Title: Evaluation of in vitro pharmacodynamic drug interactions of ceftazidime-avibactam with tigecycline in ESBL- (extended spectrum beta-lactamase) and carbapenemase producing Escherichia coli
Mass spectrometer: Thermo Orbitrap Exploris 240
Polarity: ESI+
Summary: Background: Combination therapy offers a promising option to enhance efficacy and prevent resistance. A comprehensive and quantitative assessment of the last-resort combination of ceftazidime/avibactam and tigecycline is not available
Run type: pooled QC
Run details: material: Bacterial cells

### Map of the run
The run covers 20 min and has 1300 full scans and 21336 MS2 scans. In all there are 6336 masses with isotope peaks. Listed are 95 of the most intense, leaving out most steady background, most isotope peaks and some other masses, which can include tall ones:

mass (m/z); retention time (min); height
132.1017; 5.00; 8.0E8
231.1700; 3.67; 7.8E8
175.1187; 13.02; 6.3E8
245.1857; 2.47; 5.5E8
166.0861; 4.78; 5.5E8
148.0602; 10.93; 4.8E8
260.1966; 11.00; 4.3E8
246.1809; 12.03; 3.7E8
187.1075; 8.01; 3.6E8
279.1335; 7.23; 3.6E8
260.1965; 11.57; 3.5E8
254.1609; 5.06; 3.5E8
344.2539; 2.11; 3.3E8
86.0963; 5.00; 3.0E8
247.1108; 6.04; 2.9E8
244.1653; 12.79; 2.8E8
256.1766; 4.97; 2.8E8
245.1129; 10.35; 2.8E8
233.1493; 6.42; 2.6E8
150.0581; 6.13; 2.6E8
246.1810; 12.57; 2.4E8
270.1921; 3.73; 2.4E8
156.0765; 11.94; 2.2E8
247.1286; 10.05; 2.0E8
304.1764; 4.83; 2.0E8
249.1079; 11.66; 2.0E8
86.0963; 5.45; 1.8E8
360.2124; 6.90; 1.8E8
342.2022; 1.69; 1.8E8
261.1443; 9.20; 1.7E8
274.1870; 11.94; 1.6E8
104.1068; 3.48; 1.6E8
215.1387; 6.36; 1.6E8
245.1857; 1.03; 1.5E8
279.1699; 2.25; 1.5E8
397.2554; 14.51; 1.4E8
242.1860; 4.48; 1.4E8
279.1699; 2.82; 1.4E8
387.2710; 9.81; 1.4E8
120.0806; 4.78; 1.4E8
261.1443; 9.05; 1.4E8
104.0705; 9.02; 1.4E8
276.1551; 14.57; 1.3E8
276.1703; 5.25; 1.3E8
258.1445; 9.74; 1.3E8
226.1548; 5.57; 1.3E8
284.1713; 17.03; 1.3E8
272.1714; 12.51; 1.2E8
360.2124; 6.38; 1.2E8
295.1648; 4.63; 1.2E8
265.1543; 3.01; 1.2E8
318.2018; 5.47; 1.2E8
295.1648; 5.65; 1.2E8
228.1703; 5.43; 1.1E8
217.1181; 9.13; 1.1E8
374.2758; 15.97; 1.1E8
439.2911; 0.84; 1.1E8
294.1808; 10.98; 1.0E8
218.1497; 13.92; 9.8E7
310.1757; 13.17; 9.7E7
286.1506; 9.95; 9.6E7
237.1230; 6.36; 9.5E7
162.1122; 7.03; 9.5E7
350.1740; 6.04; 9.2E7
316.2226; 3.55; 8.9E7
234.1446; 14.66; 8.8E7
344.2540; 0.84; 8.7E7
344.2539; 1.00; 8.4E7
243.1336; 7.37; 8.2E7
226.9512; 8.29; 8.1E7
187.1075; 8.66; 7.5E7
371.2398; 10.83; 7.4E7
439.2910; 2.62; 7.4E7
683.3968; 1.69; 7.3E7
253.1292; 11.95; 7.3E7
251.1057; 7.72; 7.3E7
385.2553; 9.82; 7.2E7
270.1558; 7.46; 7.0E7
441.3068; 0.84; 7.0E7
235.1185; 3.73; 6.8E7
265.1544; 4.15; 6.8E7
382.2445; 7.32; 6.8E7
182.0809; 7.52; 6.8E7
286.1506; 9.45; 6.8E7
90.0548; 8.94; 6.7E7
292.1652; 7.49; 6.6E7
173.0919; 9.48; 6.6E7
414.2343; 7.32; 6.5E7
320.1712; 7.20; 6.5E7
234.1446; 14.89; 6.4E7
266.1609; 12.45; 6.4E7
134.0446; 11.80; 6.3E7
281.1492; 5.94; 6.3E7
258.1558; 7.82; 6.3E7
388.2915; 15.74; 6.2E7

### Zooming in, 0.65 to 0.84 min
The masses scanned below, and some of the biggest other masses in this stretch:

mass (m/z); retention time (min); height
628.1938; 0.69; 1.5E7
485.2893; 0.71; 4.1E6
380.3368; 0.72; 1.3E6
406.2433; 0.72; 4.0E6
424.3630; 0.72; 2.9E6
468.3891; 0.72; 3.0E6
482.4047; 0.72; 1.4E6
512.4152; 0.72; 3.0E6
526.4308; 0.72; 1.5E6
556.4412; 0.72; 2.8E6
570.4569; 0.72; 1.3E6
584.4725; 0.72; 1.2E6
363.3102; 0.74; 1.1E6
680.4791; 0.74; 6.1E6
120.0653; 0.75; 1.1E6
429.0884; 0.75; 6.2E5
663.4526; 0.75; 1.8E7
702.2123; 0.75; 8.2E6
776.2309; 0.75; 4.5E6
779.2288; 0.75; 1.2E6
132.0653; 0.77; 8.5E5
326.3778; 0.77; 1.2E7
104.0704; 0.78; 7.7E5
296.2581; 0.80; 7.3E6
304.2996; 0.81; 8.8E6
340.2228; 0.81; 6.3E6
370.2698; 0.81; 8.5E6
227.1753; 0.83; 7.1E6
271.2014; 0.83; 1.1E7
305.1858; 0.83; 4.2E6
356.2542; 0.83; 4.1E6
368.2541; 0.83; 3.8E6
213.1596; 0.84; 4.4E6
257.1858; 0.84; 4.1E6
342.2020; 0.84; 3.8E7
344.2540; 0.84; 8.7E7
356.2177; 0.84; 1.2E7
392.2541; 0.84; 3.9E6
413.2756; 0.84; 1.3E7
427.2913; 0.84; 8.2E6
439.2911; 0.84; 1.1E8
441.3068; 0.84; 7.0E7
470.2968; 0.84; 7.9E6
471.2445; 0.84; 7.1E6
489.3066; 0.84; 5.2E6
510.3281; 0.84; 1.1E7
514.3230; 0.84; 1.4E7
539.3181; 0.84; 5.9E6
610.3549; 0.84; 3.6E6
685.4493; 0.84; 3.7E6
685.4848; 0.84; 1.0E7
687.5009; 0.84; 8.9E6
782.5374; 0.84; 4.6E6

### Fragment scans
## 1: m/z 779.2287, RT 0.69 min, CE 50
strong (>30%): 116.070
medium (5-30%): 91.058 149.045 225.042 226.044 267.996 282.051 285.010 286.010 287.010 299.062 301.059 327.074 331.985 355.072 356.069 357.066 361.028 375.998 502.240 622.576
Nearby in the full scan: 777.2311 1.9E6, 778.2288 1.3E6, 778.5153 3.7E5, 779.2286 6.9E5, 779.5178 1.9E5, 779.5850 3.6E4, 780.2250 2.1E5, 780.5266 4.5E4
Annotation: Low-mass fragments fit 149.045 C6H5N4O+, 116.070 C5H10NO2+.

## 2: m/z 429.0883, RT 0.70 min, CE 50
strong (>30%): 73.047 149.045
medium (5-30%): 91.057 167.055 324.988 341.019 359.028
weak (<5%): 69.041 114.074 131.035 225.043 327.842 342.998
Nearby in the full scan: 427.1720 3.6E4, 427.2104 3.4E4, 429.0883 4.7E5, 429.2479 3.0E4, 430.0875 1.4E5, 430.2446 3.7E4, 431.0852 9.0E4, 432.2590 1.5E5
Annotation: Likely siloxane background ion. (p = 0.95)

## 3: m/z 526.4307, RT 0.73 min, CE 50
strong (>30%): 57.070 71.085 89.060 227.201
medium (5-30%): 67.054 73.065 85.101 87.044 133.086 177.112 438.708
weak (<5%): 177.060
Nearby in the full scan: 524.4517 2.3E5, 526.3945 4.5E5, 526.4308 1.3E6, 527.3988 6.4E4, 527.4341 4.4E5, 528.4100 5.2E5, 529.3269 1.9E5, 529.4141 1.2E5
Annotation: Likely formula C27H56O8 ([M+NH4]+, ion C27H60NO8+). (p = 0.95). Likely class: Organooxygen compounds.
Structure candidates for C27H56O8 [M+NH4]+, most likely first:
- CCCCCCCCCCCCCOCCOCCOCCOCCOCCOCCOCCO: 0.45
- CC(C)CCCCCCCCCCOCCOCCOCCOCCOCCOCCOCCO: 0.08
- CCCCCCCCCCCOCCOCCOCCOCCOCCOCCOCCOCC (in silico): 0.04
- CCCCCCCCCCCCOCC(C)OCCOCCOCCOCCOCCOCCO: 0.03
- none of these: 0.40
Peak formulas, by exact mass:
- 57.070: C4H9+
- 67.054: C5H7+
- 71.085: C5H11+
- 73.065: C4H9O+
- 85.101: C6H13+
- 87.044: C4H7O2+
- 227.201: C14H27O2+

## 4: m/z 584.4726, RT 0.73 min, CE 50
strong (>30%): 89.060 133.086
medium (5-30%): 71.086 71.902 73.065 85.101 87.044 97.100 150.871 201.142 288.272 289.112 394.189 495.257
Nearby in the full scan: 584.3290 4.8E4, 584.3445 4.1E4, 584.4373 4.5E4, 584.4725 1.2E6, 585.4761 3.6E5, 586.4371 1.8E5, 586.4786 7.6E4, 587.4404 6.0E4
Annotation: [M+NH4]+ of C30H62O9; a weak lead is CCCCCCCCCCCCCCOCCOCCOCCOCCOCCOCCOCCOCCO or something close to it. (p = 0.57). Likely class: Organooxygen compounds.
Peak formulas, by exact mass:
- 71.086: C5H11+
- 73.065: C4H9O+
- 85.101: C6H13+
- 87.044: C4H7O2+
- 89.060: C4H9O2+
- 133.086: C6H13O3+

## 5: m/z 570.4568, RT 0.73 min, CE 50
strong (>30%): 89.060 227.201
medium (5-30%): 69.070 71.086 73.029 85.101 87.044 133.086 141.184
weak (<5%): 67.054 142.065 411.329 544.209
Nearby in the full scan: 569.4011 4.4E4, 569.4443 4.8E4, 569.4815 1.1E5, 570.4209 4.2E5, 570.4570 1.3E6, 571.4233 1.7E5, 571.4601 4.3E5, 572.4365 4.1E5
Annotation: Likely formula C29H60O9 ([M+NH4]+, ion C29H64NO9+). (p = 0.92).
Structure candidates for C29H60O9 [M+NH4]+, most likely first:
- CCCCCCCCCCCCCOCCOCCOCCOCCOCCOCCOCCOCCO: 0.26
- CC(C)CCCCCCCCCCOCCOCCOCCOCCOCCOCCOCCOCCO: 0.06
- CCCCCCCCCCOCCOCCOCCOCCOCCOCCOCCOCCOC(C)C: 0.05
- CCCCCCCCCCCOCCOCCOCCOCCOCCOCCOCCOCCOCC (in silico): 0.03
- none of these: 0.60
Peak formulas, by exact mass:
- 67.054: C5H7+
- 69.070: C5H9+
- 71.086: C5H11+
- 73.029: C3H5O2+
- 85.101: C6H13+
- 87.044: C4H7O2+
- 89.060: C4H9O2+
- 133.086: C6H13O3+
- 227.201: C14H27O2+

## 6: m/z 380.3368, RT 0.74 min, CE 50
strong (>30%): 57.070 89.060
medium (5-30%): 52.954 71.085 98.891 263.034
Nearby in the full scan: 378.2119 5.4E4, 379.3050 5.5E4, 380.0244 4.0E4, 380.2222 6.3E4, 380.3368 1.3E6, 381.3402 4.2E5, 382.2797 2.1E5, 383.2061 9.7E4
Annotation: [M+NH4]+ of C20H42O5; a weak lead is 3,6,9,12-Tetraoxatetracosan-1-ol, CCCCCCCCCCCCOCCOCCOCCOCCO or something close to it. (p = 0.62). Likely class: Organooxygen compounds.
Peak formulas, by exact mass:
- 57.070: C4H9+
- 71.085: C5H11+

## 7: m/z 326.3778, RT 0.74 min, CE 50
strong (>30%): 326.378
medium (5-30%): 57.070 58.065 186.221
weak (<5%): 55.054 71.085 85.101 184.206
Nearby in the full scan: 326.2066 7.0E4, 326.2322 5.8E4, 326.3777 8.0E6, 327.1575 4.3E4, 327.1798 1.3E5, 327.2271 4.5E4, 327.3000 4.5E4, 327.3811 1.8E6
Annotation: Composition C22H48N+; not identified further. (p = 1.00).
Peak formulas, by exact mass:
- 57.070: C4H9+
- 58.065: C3H8N+
- 71.085: C5H11+
- 85.101: C6H13+
- 184.206: C12H26N+
- 186.221: C12H28N+
- 326.378: C22H48N+ precursor

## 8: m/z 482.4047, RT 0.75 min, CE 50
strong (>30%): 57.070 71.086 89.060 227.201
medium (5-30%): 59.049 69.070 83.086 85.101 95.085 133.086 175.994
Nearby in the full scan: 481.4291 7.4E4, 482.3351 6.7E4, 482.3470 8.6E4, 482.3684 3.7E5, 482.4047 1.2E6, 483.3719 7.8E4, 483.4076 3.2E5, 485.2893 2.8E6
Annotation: Likely formula C25H52O7 ([M+NH4]+, ion C25H56NO7+). (p = 0.90). Likely class: Organooxygen compounds.
Structure candidates for C25H52O7 [M+NH4]+, most likely first:
- CCCCCCCCCCCCCOCCOCCOCCOCCOCCOCCO: 0.48
- CC(C)CCCCCCCCCCOCCOCCOCCOCCOCCOCCO: 0.07
- none of these: 0.45
Peak formulas, by exact mass:
- 57.070: C4H9+
- 59.049: C3H7O+
- 69.070: C5H9+
- 71.086: C5H11+
- 83.086: C6H11+
- 85.101: C6H13+
- 95.085: C7H11+
- 227.201: C14H27O2+

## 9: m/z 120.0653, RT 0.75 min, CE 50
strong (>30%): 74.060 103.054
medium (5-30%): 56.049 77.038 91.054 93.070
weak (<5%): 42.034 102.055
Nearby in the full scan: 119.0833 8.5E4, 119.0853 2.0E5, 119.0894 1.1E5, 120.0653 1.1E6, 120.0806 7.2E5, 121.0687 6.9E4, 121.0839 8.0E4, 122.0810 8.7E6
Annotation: Composition C4H10NO3+; not identified further.

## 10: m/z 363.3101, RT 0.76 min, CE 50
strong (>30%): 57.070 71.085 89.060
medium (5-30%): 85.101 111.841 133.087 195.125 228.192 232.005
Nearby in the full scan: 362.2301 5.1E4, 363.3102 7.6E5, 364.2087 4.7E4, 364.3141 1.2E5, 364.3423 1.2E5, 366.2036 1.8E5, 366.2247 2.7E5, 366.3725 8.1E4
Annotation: Appears at about the same time as scan 6, and the two masses fit one molecule, C20H42O5, as [M+NH4]+ there and [M+H]+ here. [M+H]+ of C20H42O5. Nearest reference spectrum 3,6,9,12-Tetraoxatetracosan-1-ol, CCCCCCCCCCCCOCCOCCOCCOCCO; the fit is partial, so an isomer is as likely. Branching and double-bond position are not determined by this spectrum.
Peak formulas, by exact mass:
- 57.070: C4H9+
- 71.085: C5H11+
- 85.101: C6H13+

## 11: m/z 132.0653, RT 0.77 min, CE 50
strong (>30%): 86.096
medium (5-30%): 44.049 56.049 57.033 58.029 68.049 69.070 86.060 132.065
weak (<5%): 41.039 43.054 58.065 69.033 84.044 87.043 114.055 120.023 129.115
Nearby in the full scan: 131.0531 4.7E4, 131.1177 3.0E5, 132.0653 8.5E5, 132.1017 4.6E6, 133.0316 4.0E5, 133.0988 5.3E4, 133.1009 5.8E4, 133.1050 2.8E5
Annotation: Composition C5H10NO3+; not identified further. Some main peaks are unassigned, so the spectrum may be mixed. The spectrum may be mixed.

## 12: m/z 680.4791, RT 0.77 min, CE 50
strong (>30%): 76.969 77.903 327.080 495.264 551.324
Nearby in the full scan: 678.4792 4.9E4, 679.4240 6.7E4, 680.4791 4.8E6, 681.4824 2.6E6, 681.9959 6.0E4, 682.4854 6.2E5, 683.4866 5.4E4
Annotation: Composition C42H67NO4P+; not identified further. Another ion of the same compound would help confirm this.

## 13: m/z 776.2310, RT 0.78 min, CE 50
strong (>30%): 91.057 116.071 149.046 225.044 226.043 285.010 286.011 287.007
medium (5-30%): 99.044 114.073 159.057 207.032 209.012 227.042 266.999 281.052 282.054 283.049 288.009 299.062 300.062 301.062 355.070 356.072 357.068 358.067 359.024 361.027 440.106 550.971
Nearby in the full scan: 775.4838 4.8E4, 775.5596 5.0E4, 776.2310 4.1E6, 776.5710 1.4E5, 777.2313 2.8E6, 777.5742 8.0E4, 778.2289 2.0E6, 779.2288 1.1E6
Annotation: Low-mass fragments fit 149.046 C6H5N4O+, 116.071 C5H10NO2+, 99.044 C5H7O2+.

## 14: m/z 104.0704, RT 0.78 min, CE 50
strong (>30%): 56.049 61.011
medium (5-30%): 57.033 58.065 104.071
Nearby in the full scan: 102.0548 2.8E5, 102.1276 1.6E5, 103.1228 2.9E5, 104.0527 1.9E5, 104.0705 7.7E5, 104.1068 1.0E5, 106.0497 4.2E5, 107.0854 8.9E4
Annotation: Likely formula C4H9NO2 ([M+H]+, ion C4H10NO2+). (p = 0.86).
Structure candidates for C4H9NO2 [M+H]+, most likely first:
- (3-aminooxetan-3-yl)methanol, NC1(CO)COC1: 0.11
- none of these: 0.89
Peak formulas, by exact mass:
- 56.049: C3H6N+ (loss of CH4O2)
- 57.033: C3H5O+ (loss of CH5NO)
- 58.065: C3H8N+ (loss of CH2O2)
- 104.071: C4H10NO2+ precursor

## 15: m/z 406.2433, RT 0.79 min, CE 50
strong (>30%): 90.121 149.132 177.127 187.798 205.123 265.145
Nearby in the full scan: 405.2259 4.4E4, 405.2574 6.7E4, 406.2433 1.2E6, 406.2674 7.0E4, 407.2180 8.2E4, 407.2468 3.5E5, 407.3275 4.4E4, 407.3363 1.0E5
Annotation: Likely formula C19H32O8 ([M+NH4]+, ion C19H36NO8+). A better scan would help confirm this. (p = 0.71).
Peak formulas, by exact mass:
- 149.132: C11H17+
- 177.127: C12H17O+
- 205.123: C13H17O2+

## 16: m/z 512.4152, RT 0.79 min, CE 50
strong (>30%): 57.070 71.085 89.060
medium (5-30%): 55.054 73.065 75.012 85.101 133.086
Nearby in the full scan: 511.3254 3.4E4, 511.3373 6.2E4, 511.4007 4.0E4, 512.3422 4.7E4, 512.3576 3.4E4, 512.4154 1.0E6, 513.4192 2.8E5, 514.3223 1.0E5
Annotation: [M+NH4]+ of C26H54O8; a weak lead is Dodecylheptaglycol, CCCCCCCCCCCCOCCOCCOCCOCCOCCOCCOCCO or something close to it. (p = 0.54).
Peak formulas, by exact mass:
- 55.054: C4H7+
- 57.070: C4H9+
- 71.085: C5H11+
- 73.065: C4H9O+
- 85.101: C6H13+
- 89.060: C4H9O2+
- 133.086: C6H13O3+

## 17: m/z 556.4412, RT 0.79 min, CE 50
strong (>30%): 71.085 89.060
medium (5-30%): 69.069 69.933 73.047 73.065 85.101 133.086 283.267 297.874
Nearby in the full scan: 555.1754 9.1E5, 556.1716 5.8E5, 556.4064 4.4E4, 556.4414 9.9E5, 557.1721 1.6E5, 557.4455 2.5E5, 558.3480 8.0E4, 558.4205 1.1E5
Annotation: Likely Octaethylene glycol monododecyl ether, CCCCCCCCCCCCOCCOCCOCCOCCOCCOCCOCCOCCO or a close isomer (C28H58O9, [M+NH4]+). (p = 0.72). Likely class: Organooxygen compounds.
Peak formulas, by exact mass:
- 69.069: C5H9+
- 71.085: C5H11+
- 73.065: C4H9O+
- 85.101: C6H13+
- 89.060: C4H9O2+
- 133.086: C6H13O3+

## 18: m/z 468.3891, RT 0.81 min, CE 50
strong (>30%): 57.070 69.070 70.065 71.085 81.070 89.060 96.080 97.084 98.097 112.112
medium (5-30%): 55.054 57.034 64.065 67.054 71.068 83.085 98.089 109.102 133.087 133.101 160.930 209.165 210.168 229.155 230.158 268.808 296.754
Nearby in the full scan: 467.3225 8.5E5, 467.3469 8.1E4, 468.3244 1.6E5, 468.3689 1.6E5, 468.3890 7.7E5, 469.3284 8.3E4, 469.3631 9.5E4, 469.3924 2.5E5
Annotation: Composition C24H54NO7+; not identified further. (p = 0.91). Likely class: Organooxygen compounds. A better scan would help confirm this.
Peak formulas, by exact mass:
- 55.054: C4H7+
- 57.034: C3H5O+
- 57.070: C4H9+
- 67.054: C5H7+
- 69.070: C5H9+
- 71.085: C5H11+
- 81.070: C6H9+
- 83.085: C6H11+
- 133.101: C10H13+

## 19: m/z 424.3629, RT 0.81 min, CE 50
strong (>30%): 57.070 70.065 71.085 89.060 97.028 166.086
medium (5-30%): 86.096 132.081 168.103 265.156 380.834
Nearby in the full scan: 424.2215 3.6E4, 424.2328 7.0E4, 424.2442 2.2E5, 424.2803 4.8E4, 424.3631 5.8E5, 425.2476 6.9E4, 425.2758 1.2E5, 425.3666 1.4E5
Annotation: Tentative composition C22H50NO6+. A better scan would help confirm this. (p = 0.81).
Peak formulas, by exact mass:
- 57.070: C4H9+
- 71.085: C5H11+
- 97.028: C5H5O2+

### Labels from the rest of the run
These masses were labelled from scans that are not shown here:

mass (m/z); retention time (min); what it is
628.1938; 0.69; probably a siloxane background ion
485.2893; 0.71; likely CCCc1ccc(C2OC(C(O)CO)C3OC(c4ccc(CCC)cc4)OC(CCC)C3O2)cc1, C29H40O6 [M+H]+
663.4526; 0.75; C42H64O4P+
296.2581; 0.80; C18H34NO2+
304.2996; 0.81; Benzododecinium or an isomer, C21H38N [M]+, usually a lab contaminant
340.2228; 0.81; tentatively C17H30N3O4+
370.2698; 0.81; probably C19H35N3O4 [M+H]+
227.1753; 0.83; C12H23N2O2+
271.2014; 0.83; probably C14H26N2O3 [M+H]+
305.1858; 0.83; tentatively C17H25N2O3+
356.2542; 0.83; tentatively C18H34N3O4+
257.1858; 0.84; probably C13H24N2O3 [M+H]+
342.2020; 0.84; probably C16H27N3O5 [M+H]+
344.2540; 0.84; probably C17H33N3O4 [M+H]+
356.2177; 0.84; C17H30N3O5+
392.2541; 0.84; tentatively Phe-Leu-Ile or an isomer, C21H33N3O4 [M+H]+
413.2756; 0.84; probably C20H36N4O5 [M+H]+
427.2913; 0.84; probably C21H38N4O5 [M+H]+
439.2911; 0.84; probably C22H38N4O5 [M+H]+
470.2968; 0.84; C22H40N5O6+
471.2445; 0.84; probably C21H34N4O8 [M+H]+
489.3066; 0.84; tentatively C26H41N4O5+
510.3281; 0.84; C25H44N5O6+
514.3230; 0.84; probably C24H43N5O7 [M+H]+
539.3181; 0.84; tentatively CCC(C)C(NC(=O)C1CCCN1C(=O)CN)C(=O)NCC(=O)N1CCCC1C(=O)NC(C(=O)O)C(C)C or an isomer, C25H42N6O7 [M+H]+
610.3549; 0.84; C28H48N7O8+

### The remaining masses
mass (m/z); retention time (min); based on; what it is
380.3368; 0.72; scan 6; tentatively 3,6,9,12-Tetraoxatetracosan-1-ol or an isomer, C20H42O5 [M+NH4]+, usually a lab contaminant
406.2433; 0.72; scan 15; probably C19H32O8 [M+NH4]+
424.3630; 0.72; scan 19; tentatively C22H50NO6+, in a PEG-type series, so probably a contaminant
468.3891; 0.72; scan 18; probably C24H54NO7+, in a PEG-type series, so probably a contaminant
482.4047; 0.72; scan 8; probably C25H52O7 [M+NH4]+
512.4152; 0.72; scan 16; tentatively Dodecylheptaglycol or an isomer, C26H54O8 [M+NH4]+, usually a lab contaminant
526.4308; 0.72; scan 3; probably C27H56O8 [M+NH4]+
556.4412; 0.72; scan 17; likely Octaethylene glycol monododecyl ether or an isomer, C28H58O9 [M+NH4]+, usually a lab contaminant
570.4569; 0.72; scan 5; probably C29H60O9 [M+NH4]+
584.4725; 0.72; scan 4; tentatively CCCCCCCCCCCCCCOCCOCCOCCOCCOCCOCCOCCOCCO or an isomer, C30H62O9 [M+NH4]+, usually a lab contaminant
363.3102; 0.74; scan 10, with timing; probably [M+H]+ of the molecule that gives 380.3368 (tentatively 3,6,9,12-Tetraoxatetracosan-1-ol or an isomer), usually a lab contaminant
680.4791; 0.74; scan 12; probably C42H67NO4P+
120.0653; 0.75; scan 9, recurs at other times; probably C4H10NO3+ (perhaps background, or a peak's tail)
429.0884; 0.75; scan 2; probably a siloxane background ion
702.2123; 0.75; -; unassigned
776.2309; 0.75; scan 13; unassigned
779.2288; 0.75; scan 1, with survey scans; probably an isotope peak of 776.2309
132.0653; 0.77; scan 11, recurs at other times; probably C5H10NO3+ (the spectrum may be mixed) (perhaps background, or a peak's tail)
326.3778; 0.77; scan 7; C22H48N+
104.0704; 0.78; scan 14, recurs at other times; probably C4H9NO2 [M+H]+ (perhaps background, or a peak's tail)
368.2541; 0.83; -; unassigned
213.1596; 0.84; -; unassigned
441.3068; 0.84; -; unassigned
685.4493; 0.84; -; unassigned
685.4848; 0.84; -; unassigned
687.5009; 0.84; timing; probably [2M+H]+ of the molecule that gives 344.2540 (C17H33N3O4)
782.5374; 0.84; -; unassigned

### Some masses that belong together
- At 0.72 min, 2 masses probably come from one molecule, tentatively 3,6,9,12-Tetraoxatetracosan-1-ol or an isomer (C20H42O5), usually a lab contaminant: 380.3368 [M+NH4]+ and 363.3102 [M+H]+.
- At 0.84 min, 2 masses probably come from one molecule, C17H33N3O4: 344.2540 [M+H]+ and 687.5009 [2M+H]+.